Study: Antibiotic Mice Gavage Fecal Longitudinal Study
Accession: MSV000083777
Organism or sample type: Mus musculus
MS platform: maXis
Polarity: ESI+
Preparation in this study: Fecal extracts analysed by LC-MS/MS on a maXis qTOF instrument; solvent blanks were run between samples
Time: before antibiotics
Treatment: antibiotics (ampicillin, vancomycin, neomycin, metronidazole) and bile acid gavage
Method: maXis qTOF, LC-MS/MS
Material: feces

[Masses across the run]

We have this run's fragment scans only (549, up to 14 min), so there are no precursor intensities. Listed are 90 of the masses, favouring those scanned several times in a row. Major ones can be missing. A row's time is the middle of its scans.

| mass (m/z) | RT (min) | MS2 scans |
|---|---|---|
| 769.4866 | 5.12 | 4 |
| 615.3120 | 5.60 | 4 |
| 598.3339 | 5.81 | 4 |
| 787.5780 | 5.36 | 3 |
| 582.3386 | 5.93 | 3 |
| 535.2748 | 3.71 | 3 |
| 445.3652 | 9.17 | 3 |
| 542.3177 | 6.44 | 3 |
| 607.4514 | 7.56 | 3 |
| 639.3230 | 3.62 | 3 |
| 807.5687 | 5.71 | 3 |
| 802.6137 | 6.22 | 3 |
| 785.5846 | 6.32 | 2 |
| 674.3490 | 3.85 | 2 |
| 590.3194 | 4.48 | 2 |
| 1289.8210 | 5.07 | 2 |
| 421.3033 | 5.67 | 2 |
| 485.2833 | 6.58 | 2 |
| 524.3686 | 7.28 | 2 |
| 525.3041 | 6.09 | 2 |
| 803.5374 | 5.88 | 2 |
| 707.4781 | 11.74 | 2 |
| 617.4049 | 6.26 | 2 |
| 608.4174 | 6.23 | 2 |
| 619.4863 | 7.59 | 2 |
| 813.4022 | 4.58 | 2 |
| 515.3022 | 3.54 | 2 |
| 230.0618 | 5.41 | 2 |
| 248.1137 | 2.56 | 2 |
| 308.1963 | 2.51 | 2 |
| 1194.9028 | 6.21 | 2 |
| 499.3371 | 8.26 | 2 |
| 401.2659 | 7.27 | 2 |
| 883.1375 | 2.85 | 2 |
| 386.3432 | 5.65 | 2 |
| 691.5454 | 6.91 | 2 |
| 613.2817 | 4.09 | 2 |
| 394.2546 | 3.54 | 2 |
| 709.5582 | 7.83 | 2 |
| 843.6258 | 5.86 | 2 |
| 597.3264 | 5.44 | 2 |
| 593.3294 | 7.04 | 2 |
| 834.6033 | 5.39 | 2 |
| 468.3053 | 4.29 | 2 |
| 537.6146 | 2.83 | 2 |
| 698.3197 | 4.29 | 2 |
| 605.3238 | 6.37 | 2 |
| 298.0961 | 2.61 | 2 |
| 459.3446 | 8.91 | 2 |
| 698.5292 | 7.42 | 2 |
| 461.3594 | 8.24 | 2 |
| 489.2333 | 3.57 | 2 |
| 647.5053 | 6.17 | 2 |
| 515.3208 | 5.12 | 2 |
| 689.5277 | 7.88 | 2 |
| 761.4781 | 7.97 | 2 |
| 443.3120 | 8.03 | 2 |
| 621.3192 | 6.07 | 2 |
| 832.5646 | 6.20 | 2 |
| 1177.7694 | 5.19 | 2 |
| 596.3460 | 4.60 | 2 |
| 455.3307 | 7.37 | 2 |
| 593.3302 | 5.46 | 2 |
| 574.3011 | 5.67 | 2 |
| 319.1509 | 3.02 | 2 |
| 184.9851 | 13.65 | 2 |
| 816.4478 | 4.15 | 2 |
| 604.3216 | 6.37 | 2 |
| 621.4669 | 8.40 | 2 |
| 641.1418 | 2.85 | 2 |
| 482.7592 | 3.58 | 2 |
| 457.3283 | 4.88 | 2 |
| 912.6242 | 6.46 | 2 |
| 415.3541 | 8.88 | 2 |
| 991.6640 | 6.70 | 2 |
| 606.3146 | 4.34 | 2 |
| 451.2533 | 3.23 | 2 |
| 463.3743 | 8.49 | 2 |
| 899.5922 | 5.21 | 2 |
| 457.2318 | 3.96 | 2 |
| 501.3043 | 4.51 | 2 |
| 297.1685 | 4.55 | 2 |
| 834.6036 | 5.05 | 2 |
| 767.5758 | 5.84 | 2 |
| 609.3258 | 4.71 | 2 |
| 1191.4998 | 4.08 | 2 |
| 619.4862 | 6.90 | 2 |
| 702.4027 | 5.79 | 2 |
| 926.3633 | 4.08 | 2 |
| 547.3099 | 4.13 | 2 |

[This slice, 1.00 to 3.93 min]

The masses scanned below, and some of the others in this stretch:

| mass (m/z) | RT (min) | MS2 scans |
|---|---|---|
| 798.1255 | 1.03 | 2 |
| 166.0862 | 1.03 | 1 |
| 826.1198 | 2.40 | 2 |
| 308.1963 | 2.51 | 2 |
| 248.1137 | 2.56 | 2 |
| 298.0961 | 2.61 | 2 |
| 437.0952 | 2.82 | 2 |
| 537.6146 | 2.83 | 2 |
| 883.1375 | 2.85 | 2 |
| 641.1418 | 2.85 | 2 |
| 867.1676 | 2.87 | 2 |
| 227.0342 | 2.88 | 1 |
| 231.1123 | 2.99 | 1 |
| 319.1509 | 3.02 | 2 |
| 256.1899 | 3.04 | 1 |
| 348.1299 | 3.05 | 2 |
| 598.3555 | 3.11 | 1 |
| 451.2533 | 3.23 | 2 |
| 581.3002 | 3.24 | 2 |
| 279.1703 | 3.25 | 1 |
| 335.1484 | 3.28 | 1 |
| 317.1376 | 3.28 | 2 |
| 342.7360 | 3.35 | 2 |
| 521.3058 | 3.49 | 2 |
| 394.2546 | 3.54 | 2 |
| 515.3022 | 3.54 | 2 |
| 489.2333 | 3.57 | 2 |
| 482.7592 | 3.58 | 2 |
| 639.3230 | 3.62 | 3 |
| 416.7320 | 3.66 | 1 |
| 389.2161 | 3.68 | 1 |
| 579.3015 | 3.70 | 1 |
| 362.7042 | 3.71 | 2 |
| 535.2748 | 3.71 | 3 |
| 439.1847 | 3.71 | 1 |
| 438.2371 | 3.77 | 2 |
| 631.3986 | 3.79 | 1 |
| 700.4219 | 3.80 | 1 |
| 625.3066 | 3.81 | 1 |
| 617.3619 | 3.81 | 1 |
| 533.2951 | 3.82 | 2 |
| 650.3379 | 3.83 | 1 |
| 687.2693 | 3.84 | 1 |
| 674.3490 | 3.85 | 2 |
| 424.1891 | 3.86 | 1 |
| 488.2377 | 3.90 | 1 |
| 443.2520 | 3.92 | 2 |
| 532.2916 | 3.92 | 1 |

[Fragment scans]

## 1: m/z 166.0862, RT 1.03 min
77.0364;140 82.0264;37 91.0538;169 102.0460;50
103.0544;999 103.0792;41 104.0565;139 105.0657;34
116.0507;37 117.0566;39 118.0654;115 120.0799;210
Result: Formula C9H11NO2, ion [M+H]+. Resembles Phenylalanine (NC(Cc1ccccc1)C(=O)O) but not peak for peak; possibly an isomer. (Carboxylic acids and derivatives).
Peaks:
  m/z 91.0538 C7H7+ loss of C2H5NO2
  m/z 103.0544 C8H7+ loss of CH5NO2
  m/z 118.0654 C8H8N+ loss of CH4O2
  m/z 120.0799 C8H10N+ loss of CH2O2

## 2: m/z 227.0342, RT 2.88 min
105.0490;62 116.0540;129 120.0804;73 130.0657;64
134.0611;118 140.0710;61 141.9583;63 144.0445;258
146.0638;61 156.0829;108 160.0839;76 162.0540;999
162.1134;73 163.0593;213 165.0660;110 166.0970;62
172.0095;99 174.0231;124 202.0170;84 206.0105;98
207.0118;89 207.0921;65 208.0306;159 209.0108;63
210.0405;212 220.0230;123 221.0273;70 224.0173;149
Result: Not annotated.

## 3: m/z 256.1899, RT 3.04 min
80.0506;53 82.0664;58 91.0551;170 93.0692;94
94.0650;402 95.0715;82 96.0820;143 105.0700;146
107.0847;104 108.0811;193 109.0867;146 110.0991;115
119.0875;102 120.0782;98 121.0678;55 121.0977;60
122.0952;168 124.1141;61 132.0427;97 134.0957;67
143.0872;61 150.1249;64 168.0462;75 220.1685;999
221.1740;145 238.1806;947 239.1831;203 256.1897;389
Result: Likely formula C14H25NO3 ([M+H]+, ion C14H26NO3+). (p = 0.90).
Peaks:
  m/z 91.0551 C7H7+
  m/z 93.0692 C7H9+ loss of C7H17NO3
  m/z 94.0650 C6H8N+ loss of C8H18O3
  m/z 105.0700 C8H9+
  m/z 107.0847 C8H11+ loss of C6H15NO3
  m/z 108.0811 C7H10N+ loss of C7H16O3
  m/z 122.0952 C8H12N+ loss of C6H14O3
  m/z 134.0957 C9H12N+
  m/z 220.1685 C14H22NO+ loss of 2 H2O
  m/z 238.1806 C14H24NO2+ loss of H2O
  m/z 256.1897 C14H26NO3+ (precursor)

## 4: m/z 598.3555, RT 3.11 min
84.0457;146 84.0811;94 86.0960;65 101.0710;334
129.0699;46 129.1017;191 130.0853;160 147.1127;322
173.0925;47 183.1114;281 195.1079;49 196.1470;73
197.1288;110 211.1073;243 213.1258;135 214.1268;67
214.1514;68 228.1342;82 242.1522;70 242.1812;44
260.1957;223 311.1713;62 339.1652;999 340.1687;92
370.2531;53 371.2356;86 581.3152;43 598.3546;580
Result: Likely formula C27H47N7O8 ([M+H]+, ion C27H48N7O8+). (p = 0.97). Class: Polypeptides.
Peaks:
  m/z 84.0811 C5H10N+
  m/z 86.0960 C5H12N+
  m/z 101.0710 C4H9N2O+
  m/z 129.0699 C10H9+
  m/z 129.1017 C6H13N2O+
  m/z 130.0853 C6H12NO2+
  m/z 147.1127 C6H15N2O2+
  m/z 173.0925 C7H13N2O3+
  m/z 195.1079 C5H15N4O4+
  m/z 197.1288 C10H17N2O2+
  m/z 211.1073 C10H15N2O3+
  m/z 228.1342 C10H18N3O3+
  m/z 260.1957 C12H26N3O3+
  m/z 339.1652 C15H23N4O5+
  m/z 370.2531 C15H36N3O7+
  m/z 598.3546 C27H48N7O8+ (precursor)
Structure candidates for C27H47N7O8 [M+H]+, most likely first:
  CC(C)CC(NC(=O)C(CCC(N)=O)NC(=O)C(NC(=O)C1CCC(=O)N1)C(C)C)C(=O)NC(CCCCN)C(=O)O (in silico) 8%
  CCC(C)C(NC(=O)C(CCC(N)=O)NC(=O)C(NC(=O)C1CCC(=O)N1)C(C)C)C(=O)NC(CCCCN)C(=O)O (in silico) 5%
  not listed 87%

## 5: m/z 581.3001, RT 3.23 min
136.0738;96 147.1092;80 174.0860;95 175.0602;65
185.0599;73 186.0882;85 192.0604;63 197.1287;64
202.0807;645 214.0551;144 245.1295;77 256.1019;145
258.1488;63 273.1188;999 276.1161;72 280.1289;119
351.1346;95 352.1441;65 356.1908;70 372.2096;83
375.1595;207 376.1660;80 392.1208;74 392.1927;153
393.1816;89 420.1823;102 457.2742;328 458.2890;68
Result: Small ions: 174.0860 C6H12N3O3+.

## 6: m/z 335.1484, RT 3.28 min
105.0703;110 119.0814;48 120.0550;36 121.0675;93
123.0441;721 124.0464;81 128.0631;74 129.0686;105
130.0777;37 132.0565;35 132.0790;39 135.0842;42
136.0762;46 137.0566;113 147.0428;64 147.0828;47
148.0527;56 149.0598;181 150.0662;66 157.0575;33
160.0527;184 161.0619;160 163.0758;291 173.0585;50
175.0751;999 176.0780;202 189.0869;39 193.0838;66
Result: Likely formula C18H22O6 ([M+H]+, ion C18H23O6+). (p = 0.94).
Peaks:
  m/z 105.0703 C8H9+
  m/z 123.0441 C7H7O2+
  m/z 149.0598 C9H9O2+ loss of C9H14O4
  m/z 163.0758 C10H11O2+ loss of C8H12O4
  m/z 173.0585 C11H9O2+ loss of C7H14O4
  m/z 175.0751 C11H11O2+ loss of C7H12O4
Structure candidates for C18H22O6 [M+H]+, most likely first:
  OCC(Cc1cc(O)cc(O)c1)C(CO)Cc1cc(O)cc(O)c1 (in silico) 8%
  OCC(Cc1ccc(O)c(O)c1)C(CO)Cc1ccc(O)c(O)c1 6%
  not listed 86%

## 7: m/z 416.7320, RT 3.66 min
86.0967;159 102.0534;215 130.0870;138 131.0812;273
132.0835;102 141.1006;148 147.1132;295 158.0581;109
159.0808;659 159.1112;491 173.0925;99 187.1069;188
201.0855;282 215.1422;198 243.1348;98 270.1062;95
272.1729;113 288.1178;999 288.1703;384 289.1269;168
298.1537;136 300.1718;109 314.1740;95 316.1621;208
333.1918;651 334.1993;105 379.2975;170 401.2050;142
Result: Small ions: 131.0812 C5H11N2O2+, 130.0870 C6H12NO2+, 86.0967 C5H12N+. Commonly read as 86.0967 (leucine or isoleucine immonium), though other structures fit.

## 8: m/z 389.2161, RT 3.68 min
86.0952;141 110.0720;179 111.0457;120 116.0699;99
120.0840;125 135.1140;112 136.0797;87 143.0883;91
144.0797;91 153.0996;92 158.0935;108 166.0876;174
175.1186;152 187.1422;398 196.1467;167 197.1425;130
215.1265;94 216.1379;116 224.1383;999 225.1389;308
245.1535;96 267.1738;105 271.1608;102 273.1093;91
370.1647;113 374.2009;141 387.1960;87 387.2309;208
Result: Small ions: 116.0699 C5H10NO2+.

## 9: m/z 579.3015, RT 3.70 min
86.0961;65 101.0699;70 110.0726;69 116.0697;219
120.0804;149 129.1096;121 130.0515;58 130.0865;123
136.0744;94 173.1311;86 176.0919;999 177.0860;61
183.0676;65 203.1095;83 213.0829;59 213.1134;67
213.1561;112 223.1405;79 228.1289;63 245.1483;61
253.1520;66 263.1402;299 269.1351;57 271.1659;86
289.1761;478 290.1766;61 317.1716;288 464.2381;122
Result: Small ions: 130.0865 C6H12NO2+, 120.0804 C8H10N+, 116.0697 C5H10NO2+, 101.0699 C4H9N2O+, 86.0961 C5H12N+.

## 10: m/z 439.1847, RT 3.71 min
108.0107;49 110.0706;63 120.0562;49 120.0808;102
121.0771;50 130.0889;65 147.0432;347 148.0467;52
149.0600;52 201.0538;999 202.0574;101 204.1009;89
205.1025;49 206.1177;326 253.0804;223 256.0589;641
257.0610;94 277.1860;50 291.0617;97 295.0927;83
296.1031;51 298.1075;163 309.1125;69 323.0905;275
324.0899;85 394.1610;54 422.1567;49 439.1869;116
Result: Likely formula C24H26N2O6 ([M+H]+, ion C24H27N2O6+). (p = 0.72).
Peaks:
  m/z 120.0808 C8H10N+
  m/z 147.0432 C9H7O2+
  m/z 149.0600 C9H9O2+
  m/z 201.0538 C12H9O3+
  m/z 204.1009 C12H14NO2+
  m/z 206.1177 C12H16NO2+
  m/z 253.0804 C11H13N2O5+ loss of C13H14O
  m/z 256.0589 C14H10NO4+ loss of C10H17NO2
  m/z 291.0617 C13H11N2O6+ loss of C11H16
  m/z 295.0927 C13H15N2O6+ loss of C11H12
  m/z 298.1075 C17H16NO4+ loss of C7H11NO2
  m/z 309.1125 C19H17O4+ loss of C5H10N2O2
  m/z 323.0905 C19H15O5+ loss of C5H12N2O
  m/z 422.1567 C24H24NO6+ loss of NH3
  m/z 439.1869 C24H27N2O6+ (precursor)

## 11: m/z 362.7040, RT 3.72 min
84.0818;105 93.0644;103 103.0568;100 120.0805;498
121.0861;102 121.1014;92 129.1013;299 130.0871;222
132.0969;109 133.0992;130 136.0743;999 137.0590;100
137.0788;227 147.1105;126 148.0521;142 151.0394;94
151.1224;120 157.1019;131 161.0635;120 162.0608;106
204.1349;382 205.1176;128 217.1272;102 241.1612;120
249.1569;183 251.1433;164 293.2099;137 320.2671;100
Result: Small ions: 157.1019 C12H13+, 151.1224 C9H15N2+, 130.0871 C6H12NO2+, 121.1014 C9H13+, 120.0805 C8H10N+. Commonly read as 120.0805 (phenylalanine immonium), though other structures fit.

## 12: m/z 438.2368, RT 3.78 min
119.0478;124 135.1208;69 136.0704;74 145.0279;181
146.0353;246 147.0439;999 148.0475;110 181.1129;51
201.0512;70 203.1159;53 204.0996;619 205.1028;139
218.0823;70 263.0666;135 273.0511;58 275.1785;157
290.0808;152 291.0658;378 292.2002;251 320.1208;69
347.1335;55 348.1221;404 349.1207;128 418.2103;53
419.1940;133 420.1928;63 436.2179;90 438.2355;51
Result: Composition C25H32N3O4+; not identified further. This scan alone may not settle the call.

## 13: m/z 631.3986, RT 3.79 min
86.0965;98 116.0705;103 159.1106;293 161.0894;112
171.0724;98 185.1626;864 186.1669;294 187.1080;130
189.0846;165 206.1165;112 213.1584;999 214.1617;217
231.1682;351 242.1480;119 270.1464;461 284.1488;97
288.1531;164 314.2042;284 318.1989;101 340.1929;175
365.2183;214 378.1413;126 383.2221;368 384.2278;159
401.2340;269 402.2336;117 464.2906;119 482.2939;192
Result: Likely formula C29H54N6O9 ([M+H]+, ion C29H55N6O9+). This scan alone may not settle the call. (p = 0.71).
Peaks:
  m/z 86.0965 C5H12N+
  m/z 116.0705 C5H10NO2+
  m/z 187.1080 C8H15N2O3+
  m/z 206.1165 C12H16NO2+
  m/z 213.1584 C11H21N2O2+
  m/z 242.1480 C9H18N6O2+•
  m/z 314.2042 C10H28N5O6+
  m/z 383.2221 C13H31N6O7+
  m/z 401.2340 C13H33N6O8+
  m/z 402.2336 C17H32N5O6+

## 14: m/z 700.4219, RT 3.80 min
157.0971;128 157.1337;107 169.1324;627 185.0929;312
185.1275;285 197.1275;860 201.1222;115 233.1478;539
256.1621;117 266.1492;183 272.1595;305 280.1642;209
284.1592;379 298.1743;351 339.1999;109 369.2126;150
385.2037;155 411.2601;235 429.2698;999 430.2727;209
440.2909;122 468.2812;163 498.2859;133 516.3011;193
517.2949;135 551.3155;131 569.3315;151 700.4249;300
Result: Best ion formula, uncertain: C32H58N7O10+. (p = 0.59).
Peaks:
  m/z 157.0971 C7H13N2O2+
  m/z 157.1337 C8H17N2O+
  m/z 169.1324 C9H17N2O+
  m/z 185.0929 C8H13N2O3+
  m/z 185.1275 C9H17N2O2+
  m/z 197.1275 C10H17N2O2+
  m/z 201.1222 C9H17N2O3+
  m/z 256.1621 C7H22N5O5+
  m/z 266.1492 C13H20N3O3+
  m/z 272.1595 C12H22N3O4+
  m/z 280.1642 C14H22N3O3+
  m/z 284.1592 C13H22N3O4+
  m/z 517.2949 C22H41N6O8+ loss of C10H17NO2
  m/z 700.4249 C32H58N7O10+ (precursor)

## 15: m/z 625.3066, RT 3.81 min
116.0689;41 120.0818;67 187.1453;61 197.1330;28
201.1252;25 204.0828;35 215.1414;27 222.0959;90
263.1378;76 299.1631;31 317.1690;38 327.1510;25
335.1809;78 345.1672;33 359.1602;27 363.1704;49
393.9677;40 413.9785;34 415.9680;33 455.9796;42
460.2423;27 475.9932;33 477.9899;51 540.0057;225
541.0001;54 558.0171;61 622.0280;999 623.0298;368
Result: Likely formula C29H44N4O11 ([M+H]+, ion C29H45N4O11+). Some main peaks are unassigned, so the spectrum may be mixed.

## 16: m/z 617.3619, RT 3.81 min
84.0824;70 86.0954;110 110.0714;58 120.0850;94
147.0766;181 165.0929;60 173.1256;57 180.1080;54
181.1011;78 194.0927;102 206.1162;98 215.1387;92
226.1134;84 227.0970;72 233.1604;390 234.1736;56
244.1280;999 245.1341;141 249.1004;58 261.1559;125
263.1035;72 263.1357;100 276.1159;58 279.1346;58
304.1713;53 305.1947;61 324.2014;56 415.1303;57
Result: Likely formula C31H48N6O7 ([M+H]+, ion C31H49N6O7+). (p = 0.88). Class: Polypeptides. This scan alone may not settle the call.
Peaks:
  m/z 86.0954 C5H12N+
  m/z 110.0714 C5H8N3+
  m/z 147.0766 C5H11N2O3+
  m/z 181.1011 C14H13+
  m/z 194.0927 C9H12N3O2+
  m/z 215.1387 C10H19N2O3+
  m/z 226.1134 C5H16N5O5+
  m/z 227.0970 C5H15N4O6+
  m/z 233.1604 C9H21N4O3+
  m/z 244.1280 C10H18N3O4+
  m/z 261.1559 C10H21N4O4+
  m/z 263.1357 C9H19N4O5+
  m/z 305.1947 C15H29O6+

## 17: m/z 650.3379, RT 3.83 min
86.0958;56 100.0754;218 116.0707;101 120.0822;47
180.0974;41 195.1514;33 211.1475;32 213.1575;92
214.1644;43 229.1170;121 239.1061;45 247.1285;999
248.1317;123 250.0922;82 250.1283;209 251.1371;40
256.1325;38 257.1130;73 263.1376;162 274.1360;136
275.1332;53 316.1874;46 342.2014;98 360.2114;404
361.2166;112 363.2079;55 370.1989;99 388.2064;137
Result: Likely formula C31H47N5O10 ([M+H]+, ion C31H48N5O10+). (p = 0.78).
Peaks:
  m/z 86.0958 C5H12N+
  m/z 100.0754 C5H10NO+
  m/z 116.0707 C5H10NO2+
  m/z 180.0974 C5H14N3O4+
  m/z 229.1170 C10H17N2O4+
  m/z 239.1061 C16H15O2+
  m/z 247.1285 C10H19N2O5+
  m/z 257.1130 C11H17N2O5+
  m/z 263.1376 C14H19N2O3+
  m/z 274.1360 C6H20N5O7+
  m/z 275.1332 C10H19N4O5+
  m/z 342.2014 C16H28N3O5+
  m/z 360.2114 C16H30N3O6+
  m/z 388.2064 C17H30N3O7+

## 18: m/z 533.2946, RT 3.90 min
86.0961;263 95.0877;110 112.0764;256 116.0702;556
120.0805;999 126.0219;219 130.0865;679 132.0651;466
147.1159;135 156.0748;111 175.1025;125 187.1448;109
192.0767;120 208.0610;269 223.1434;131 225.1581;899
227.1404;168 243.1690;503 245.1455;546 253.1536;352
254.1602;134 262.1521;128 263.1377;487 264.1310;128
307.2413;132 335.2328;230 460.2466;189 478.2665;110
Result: Best ion formula, uncertain: C27H41N4O7+. (p = 0.73).
Peaks:
  m/z 86.0961 C5H12N+
  m/z 112.0764 C6H10NO+
  m/z 116.0702 C5H10NO2+
  m/z 120.0805 C8H10N+
  m/z 130.0865 C6H12NO2+
  m/z 132.0651 C5H10NO3+
  m/z 147.1159 C11H15+
  m/z 187.1448 C9H19N2O2+
  m/z 192.0767 C9H10N3O2+
  m/z 208.0610 C10H10NO4+
  m/z 223.1434 C12H19N2O2+
  m/z 225.1581 C12H21N2O2+
  m/z 227.1404 C14H17N3+•
  m/z 243.1690 C12H23N2O3+
  m/z 253.1536 C13H21N2O3+
  m/z 254.1602 C10H24NO6+
  m/z 263.1377 C14H19N2O3+
  m/z 307.2413 C23H31+
  m/z 335.2328 C19H31N2O3+ loss of C8H10N2O4
  m/z 478.2665 C25H38N2O7+•

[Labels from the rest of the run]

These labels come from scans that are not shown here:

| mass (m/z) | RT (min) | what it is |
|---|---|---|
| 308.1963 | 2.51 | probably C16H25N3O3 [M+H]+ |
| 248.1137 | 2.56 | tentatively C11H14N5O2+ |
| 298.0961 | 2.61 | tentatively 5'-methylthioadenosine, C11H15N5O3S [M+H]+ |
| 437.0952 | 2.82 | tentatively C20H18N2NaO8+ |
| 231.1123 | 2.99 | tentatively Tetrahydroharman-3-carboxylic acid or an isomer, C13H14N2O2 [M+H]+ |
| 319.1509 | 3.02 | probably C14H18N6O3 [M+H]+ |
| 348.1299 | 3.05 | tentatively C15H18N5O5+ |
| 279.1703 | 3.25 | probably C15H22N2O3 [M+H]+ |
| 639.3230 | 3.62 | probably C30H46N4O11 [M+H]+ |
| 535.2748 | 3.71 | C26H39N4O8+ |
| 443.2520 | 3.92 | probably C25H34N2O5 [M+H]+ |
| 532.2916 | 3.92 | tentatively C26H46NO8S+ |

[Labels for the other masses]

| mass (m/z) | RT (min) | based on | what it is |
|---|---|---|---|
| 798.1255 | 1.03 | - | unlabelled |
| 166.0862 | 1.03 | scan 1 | tentatively Phenylalanine or an isomer, C9H11NO2 [M+H]+ |
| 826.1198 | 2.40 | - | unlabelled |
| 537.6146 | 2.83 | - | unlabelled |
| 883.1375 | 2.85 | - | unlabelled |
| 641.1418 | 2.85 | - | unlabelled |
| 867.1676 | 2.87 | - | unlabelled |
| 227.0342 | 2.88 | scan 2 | unlabelled |
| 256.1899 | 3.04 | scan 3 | probably C14H25NO3 [M+H]+ |
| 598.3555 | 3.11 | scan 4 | probably C27H47N7O8 [M+H]+ |
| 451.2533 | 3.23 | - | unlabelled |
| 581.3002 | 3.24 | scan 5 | unlabelled |
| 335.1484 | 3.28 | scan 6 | probably C18H22O6 [M+H]+ |
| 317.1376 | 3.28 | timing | probably [M+H-H2O]+ of the molecule that gives 335.1484 (C18H22O6) |
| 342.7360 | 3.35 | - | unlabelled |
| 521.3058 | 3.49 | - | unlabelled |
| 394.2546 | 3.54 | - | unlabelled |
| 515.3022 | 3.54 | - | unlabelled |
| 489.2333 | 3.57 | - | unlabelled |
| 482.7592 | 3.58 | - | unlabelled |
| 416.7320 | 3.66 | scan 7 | unlabelled |
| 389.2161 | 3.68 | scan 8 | unlabelled |
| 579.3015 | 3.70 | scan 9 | unlabelled |
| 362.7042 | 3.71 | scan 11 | unlabelled |
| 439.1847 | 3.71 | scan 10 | probably C24H26N2O6 [M+H]+ |
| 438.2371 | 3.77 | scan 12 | probably C25H32N3O4+ |
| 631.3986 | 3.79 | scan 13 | probably C29H54N6O9 [M+H]+ |
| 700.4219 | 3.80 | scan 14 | tentatively C32H58N7O10+ |
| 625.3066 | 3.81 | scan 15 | probably C29H44N4O11 [M+H]+ (the spectrum may be mixed) |
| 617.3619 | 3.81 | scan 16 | probably C31H48N6O7 [M+H]+ |
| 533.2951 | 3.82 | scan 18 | tentatively C27H41N4O7+ |
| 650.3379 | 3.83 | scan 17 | probably C31H47N5O10 [M+H]+ |
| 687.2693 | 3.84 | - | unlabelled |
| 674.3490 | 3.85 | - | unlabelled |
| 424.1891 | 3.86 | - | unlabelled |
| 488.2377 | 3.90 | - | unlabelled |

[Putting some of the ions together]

- At 3.28 min, 2 masses probably come from one molecule, C18H22O6: 335.1484 [M+H]+ and 317.1376 [M+H-H2O]+.